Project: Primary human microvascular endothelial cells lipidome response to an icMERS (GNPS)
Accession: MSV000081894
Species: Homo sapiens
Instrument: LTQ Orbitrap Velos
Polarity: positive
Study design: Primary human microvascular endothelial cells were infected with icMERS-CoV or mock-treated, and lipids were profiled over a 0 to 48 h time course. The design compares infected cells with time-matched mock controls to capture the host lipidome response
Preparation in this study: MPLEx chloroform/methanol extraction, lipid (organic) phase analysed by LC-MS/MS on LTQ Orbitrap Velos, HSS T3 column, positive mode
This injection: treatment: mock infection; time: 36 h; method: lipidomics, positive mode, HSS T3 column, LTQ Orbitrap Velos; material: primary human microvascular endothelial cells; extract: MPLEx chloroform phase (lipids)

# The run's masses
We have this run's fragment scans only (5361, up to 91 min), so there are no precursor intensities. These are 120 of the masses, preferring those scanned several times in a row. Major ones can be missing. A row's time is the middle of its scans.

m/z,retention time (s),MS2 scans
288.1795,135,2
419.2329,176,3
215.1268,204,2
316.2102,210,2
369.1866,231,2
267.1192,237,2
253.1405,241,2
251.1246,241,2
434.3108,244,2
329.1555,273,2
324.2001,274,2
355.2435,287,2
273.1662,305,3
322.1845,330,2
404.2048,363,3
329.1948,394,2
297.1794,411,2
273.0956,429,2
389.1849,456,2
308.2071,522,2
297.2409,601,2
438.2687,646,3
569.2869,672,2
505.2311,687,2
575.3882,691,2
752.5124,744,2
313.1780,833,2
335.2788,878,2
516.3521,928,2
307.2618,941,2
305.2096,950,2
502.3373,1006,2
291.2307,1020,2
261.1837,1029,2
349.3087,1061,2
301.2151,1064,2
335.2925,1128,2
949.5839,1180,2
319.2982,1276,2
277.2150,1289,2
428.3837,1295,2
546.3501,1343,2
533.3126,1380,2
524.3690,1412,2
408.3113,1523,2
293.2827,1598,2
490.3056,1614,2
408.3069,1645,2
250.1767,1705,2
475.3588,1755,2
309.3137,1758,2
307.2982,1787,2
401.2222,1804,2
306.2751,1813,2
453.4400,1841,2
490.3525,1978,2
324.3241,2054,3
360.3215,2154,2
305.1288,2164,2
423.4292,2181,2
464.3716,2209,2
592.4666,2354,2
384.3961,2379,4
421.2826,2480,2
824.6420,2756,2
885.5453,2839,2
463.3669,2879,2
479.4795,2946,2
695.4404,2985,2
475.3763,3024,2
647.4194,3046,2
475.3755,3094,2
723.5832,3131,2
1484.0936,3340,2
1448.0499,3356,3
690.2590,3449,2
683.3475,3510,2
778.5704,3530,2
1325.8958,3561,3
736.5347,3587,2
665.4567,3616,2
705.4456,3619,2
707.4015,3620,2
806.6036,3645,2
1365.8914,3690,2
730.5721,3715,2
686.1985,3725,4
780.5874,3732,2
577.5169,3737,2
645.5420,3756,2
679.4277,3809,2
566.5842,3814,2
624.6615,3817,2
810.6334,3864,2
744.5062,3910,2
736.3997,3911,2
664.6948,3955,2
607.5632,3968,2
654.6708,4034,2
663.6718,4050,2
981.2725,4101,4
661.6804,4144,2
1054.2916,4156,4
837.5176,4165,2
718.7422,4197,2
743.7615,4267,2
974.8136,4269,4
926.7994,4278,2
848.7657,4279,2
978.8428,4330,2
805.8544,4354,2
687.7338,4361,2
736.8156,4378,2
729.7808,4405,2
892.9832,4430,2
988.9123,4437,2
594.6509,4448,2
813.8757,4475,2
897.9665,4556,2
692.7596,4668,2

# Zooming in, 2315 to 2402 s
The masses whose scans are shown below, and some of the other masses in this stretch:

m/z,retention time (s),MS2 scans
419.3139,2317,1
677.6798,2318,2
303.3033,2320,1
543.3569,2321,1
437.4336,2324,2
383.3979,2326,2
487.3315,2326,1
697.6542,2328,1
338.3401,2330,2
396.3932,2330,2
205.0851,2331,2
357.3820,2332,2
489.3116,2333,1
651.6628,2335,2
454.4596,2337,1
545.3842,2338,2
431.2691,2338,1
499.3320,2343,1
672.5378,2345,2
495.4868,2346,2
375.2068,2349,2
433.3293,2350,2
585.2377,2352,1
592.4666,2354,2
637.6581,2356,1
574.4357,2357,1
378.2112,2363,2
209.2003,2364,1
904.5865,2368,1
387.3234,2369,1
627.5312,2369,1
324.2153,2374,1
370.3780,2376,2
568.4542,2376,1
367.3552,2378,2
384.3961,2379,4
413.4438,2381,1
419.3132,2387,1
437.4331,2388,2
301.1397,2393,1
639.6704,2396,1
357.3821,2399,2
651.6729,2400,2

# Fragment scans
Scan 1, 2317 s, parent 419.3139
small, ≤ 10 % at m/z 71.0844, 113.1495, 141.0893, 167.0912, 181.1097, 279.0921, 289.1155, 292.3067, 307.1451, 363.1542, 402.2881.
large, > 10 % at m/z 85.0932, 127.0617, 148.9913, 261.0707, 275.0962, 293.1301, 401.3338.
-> Ion formula C26H43O4+; adduct and structure open. A better scan would help confirm this. Much of the strong signal is not assigned to this ion.

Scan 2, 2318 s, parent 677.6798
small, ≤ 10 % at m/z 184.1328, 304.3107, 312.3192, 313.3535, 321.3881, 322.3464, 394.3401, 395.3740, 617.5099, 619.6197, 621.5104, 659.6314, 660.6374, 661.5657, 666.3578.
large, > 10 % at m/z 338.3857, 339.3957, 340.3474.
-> Best ion formula, uncertain: C44H87N2O2+. What was isolated is the M+2 isotope of that ion. Confidence 0.65.

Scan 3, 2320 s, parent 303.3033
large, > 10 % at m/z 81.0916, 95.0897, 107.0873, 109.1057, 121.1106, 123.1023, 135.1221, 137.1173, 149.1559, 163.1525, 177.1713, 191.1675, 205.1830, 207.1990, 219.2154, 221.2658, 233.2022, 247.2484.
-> Ion formula C22H39+; adduct and structure open. A better scan would help confirm this. Much of the strong signal is not assigned to this ion.

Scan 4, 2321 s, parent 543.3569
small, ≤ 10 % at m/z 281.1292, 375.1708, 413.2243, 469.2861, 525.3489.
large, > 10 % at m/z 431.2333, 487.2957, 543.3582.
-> Likely formula C33H51O4P ([M+H]+, ion C33H52O4P+). Confidence 0.91.
Structure candidates for C33H51O4P [M+H]+, most likely first:
CCC(C)OP1(=O)Oc2c(cc(C(C)(C)C)cc2C(C)(C)C)Cc2cc(C(C)(C)C)cc(C(C)(C)C)c2O1: 0.14
other: 0.86
Peaks:
375.1708 = C21H28O4P+
431.2333 = C25H36O4P+
487.2957 = C29H44O4P+ loss of C4H8
543.3582 = precursor

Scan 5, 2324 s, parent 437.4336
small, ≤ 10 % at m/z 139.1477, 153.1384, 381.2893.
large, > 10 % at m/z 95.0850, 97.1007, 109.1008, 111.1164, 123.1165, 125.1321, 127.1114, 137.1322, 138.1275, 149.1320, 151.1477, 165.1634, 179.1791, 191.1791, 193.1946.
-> Likely formula C29H56O2 ([M+H]+, ion C29H57O2+). Confidence 0.86.
Peaks:
95.0850 = C7H11+
97.1007 = C7H13+
109.1008 = C8H13+
111.1164 = C8H15+
123.1165 = C9H15+
125.1321 = C9H17+
127.1114 = C8H15O+
137.1322 = C10H17+
139.1477 = C10H19+
149.1320 = C11H17+
151.1477 = C11H19+
165.1634 = C12H21+
179.1791 = C13H23+
191.1791 = C14H23+
193.1946 = C14H25+

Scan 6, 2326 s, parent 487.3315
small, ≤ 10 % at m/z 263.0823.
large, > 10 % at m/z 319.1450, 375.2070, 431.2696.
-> Likely formula C30H47O3P ([M+H]+, ion C30H48O3P+). Confidence 0.98.
Structure candidates for C30H47O3P [M+H]+, most likely first:
CCP(=O)(Oc1ccc(C(C)(C)C)cc1C(C)(C)C)Oc1ccc(C(C)(C)C)cc1C(C)(C)C (in silico): 0.08
bis(2,4-ditert-butyl-6-methylphenyl) hydrogen phosphite, Cc1cc(C(C)(C)C)cc(C(C)(C)C)c1OP(O)Oc1c(C)cc(C(C)(C)C)cc1C(C)(C)C: 0.06
bis(2,4-ditert-butylphenyl) ethyl phosphite, CCOP(Oc1ccc(C(C)(C)C)cc1C(C)(C)C)Oc1ccc(C(C)(C)C)cc1C(C)(C)C: 0.04
bis(2,6-ditert-butyl-4-methylphenyl) hydrogen phosphite, Cc1cc(C(C)(C)C)c(OP(O)Oc2c(C(C)(C)C)cc(C)cc2C(C)(C)C)c(C(C)(C)C)c1: 0.04
other: 0.78
Peaks:
319.1450 = C18H24O3P+
375.2070 = C22H32O3P+
431.2696 = C26H40O3P+ loss of C4H8

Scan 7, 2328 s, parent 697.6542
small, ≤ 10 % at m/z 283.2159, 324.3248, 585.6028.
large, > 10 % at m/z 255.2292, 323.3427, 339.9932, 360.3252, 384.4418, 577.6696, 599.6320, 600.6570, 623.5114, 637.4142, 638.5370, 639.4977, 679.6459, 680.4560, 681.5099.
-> Ion formula C44H86N2NaO2+; adduct and structure open. Another ion of the same compound would help confirm this.

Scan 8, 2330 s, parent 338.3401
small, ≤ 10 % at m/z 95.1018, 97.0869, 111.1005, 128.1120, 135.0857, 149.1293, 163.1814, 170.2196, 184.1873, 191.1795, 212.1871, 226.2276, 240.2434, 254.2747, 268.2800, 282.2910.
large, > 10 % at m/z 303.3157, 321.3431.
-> Ion formula C22H44NO+; adduct and structure open. A better scan would help confirm this. Much of the strong signal is not assigned to this ion.

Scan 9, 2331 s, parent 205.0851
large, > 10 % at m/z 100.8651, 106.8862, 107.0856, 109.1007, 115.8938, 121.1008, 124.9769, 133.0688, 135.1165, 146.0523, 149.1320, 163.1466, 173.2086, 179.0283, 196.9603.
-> Ion formula C12H13O3+; adduct and structure open. A better scan would help confirm this.

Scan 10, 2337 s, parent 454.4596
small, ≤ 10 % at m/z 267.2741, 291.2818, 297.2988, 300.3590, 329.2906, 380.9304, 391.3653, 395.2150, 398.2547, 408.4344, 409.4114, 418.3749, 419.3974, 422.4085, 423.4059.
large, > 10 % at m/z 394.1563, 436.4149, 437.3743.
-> Best ion formula, uncertain: C29H60NO2+. Much of the strong signal is not assigned to this ion.

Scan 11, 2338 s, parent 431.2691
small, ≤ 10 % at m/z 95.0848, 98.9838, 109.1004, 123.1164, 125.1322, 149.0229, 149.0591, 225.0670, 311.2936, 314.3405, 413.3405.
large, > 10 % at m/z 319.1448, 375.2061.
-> Mass differences fit C4H8 to 375.2061. Formula candidates: C26H40O3P+ 0.26. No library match.

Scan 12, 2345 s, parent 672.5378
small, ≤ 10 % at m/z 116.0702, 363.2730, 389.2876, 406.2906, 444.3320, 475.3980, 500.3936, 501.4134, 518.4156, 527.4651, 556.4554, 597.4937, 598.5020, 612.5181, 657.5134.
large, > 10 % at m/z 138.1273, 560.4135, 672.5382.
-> Best ion formula, uncertain: C38H74NO8+. A better scan would help confirm this. Confidence 0.74.
Peaks:
116.0702 = C5H10NO2+
138.1273 = C9H16N+
363.2730 = C19H39O6+
389.2876 = C21H41O6+
475.3980 = C27H55O6+
500.3936 = C28H54NO6+
501.4134 = C29H57O6+
527.4651 = C32H63O5+
556.4554 = C32H62NO6+
560.4135 = C30H58NO8+
598.5020 = C35H68NO6+ loss of C3H6O2
612.5181 = C36H70NO6+ loss of C2H4O2
672.5382 = precursor

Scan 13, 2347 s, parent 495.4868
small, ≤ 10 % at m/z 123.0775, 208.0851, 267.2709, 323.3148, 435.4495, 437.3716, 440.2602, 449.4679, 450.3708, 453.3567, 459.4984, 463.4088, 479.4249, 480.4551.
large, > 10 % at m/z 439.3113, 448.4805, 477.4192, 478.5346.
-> Best ion formula, uncertain: C31H63N2O2+. A better scan would help confirm this. Much of the strong signal is not assigned to this ion.

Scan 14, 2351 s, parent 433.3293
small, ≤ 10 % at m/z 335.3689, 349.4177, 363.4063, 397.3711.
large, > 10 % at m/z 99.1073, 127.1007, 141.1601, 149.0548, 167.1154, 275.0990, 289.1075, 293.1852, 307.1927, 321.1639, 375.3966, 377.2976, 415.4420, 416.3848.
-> Ion formula C27H45O4+; adduct and structure open. A better scan would help confirm this. Much of the strong signal is not assigned to this ion.

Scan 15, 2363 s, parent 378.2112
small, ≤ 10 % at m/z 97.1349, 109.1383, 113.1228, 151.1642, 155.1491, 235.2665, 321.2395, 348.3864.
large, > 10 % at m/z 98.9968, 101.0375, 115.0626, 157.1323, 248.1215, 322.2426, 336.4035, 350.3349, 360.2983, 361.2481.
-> Low-mass fragments fit 101.0375 C8H5+. No formula scored well. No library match.

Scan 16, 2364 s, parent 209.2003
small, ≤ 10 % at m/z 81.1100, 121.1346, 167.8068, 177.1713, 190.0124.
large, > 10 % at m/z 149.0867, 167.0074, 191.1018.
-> Ion formula C13H25N2+; adduct and structure open. A better scan would help confirm this. Much of the strong signal is not assigned to this ion.

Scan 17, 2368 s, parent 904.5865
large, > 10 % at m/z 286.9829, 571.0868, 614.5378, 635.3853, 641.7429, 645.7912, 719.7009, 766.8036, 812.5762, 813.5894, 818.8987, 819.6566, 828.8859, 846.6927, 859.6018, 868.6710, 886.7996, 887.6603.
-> Best ion formula, uncertain: C47H87NO13P+. Much of the strong signal is not assigned to this ion.

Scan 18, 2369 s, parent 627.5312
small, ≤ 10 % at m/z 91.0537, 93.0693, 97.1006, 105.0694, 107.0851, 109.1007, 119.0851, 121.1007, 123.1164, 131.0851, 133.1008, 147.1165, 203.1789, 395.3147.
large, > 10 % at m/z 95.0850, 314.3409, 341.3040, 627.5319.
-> Ion formula C41H71O4+; adduct and structure open. Much of the strong signal is not assigned to this ion.

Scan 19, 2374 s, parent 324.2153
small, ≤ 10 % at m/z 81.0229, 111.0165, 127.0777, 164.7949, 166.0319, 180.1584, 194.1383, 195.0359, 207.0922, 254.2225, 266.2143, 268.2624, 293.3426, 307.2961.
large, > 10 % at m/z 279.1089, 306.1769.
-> Best ion formula, uncertain: C18H30NO4+.

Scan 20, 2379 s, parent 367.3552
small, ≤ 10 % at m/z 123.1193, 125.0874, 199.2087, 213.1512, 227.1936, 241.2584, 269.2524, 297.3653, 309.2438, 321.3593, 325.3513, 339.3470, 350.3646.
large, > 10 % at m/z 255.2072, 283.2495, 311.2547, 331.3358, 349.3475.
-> Best ion formula, uncertain: C24H47O2+.

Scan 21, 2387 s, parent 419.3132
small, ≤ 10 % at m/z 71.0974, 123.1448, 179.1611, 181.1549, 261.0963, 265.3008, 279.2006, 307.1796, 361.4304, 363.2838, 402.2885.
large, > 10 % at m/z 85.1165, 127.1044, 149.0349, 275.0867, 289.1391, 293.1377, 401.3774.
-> Best ion formula, uncertain: C26H43O4+. A better scan would help confirm this. Much of the strong signal is not assigned to this ion.

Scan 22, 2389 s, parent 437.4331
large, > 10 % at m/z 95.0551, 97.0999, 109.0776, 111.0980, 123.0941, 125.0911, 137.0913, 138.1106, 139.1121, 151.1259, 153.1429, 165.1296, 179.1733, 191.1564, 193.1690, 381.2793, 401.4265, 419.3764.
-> Ion formula C29H57O2+; adduct and structure open. A better scan would help confirm this. Much of the strong signal is not assigned to this ion.

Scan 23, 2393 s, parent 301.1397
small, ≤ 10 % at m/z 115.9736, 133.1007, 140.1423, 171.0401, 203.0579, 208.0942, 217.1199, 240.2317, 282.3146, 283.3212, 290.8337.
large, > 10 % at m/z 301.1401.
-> Best ion formula, uncertain: C16H22NaO4+.

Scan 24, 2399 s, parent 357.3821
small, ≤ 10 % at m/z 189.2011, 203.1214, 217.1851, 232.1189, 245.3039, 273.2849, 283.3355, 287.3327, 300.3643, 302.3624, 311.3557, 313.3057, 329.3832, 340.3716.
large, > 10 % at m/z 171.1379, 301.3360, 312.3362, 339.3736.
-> Formula candidates: C22H49N2O+ 0.80. The first would be C22H48N2O as [M+H]+. Assuming C22H49N2O+: assigned product ions: 339.3736 C22H47N2+, 283.3355 C20H43+. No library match.

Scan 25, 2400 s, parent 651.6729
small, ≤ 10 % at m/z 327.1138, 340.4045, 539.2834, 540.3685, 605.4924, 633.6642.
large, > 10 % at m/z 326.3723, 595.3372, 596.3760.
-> Ion formula C42H87N2O2+; adduct and structure open. A better scan would help confirm this. Much of the strong signal is not assigned to this ion.

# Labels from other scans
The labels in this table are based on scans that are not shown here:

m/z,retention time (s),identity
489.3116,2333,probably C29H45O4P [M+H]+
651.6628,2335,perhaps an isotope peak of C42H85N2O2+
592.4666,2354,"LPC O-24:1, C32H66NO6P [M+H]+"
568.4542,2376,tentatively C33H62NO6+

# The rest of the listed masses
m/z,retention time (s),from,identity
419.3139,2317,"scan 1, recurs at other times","probably C26H43O4+ (the spectrum may be mixed) (perhaps background, or a peak's tail)"
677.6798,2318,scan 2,perhaps an isotope peak of C44H87N2O2+
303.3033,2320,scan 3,probably C22H39+ (the spectrum may be mixed)
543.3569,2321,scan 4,probably C33H51O4P [M+H]+
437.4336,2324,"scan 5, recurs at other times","probably C29H56O2 [M+H]+ (perhaps background, or a peak's tail)"
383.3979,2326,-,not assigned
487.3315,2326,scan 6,probably C30H47O3P [M+H]+
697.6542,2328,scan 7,probably C44H86N2NaO2+
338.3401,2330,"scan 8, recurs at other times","probably C22H44NO+ (the spectrum may be mixed) (perhaps background, or a peak's tail)"
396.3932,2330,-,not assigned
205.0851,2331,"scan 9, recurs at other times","probably C12H13O3+ (perhaps background, or a peak's tail)"
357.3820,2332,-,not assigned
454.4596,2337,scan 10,tentatively C29H60NO2+ (the spectrum may be mixed)
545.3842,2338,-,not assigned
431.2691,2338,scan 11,not assigned
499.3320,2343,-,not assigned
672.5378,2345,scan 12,tentatively C38H74NO8+
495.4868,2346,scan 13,tentatively C31H63N2O2+ (the spectrum may be mixed)
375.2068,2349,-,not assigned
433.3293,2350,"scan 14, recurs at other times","probably C27H45O4+ (the spectrum may be mixed) (perhaps background, or a peak's tail)"
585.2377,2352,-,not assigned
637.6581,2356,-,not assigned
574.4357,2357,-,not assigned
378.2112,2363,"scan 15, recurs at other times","not assigned (perhaps background, or a peak's tail)"
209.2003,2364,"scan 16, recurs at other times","probably C13H25N2+ (the spectrum may be mixed) (perhaps background, or a peak's tail)"
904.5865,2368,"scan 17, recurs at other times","tentatively C47H87NO13P+ (the spectrum may be mixed) (perhaps background, or a peak's tail)"
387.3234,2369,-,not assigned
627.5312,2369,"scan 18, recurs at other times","probably C41H71O4+ (the spectrum may be mixed) (perhaps background, or a peak's tail)"
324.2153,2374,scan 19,tentatively C18H30NO4+
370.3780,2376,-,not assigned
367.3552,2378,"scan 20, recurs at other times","tentatively C24H47O2+ (perhaps background, or a peak's tail)"
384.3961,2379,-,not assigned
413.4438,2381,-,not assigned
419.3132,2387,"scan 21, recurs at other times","tentatively C26H43O4+ (the spectrum may be mixed) (perhaps background, or a peak's tail)"
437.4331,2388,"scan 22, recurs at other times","probably C29H57O2+ (the spectrum may be mixed) (perhaps background, or a peak's tail)"
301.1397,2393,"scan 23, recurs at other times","tentatively C16H22NaO4+ (perhaps background, or a peak's tail)"
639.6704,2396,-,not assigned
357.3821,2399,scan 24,not assigned
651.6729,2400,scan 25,probably C42H87N2O2+ (the spectrum may be mixed)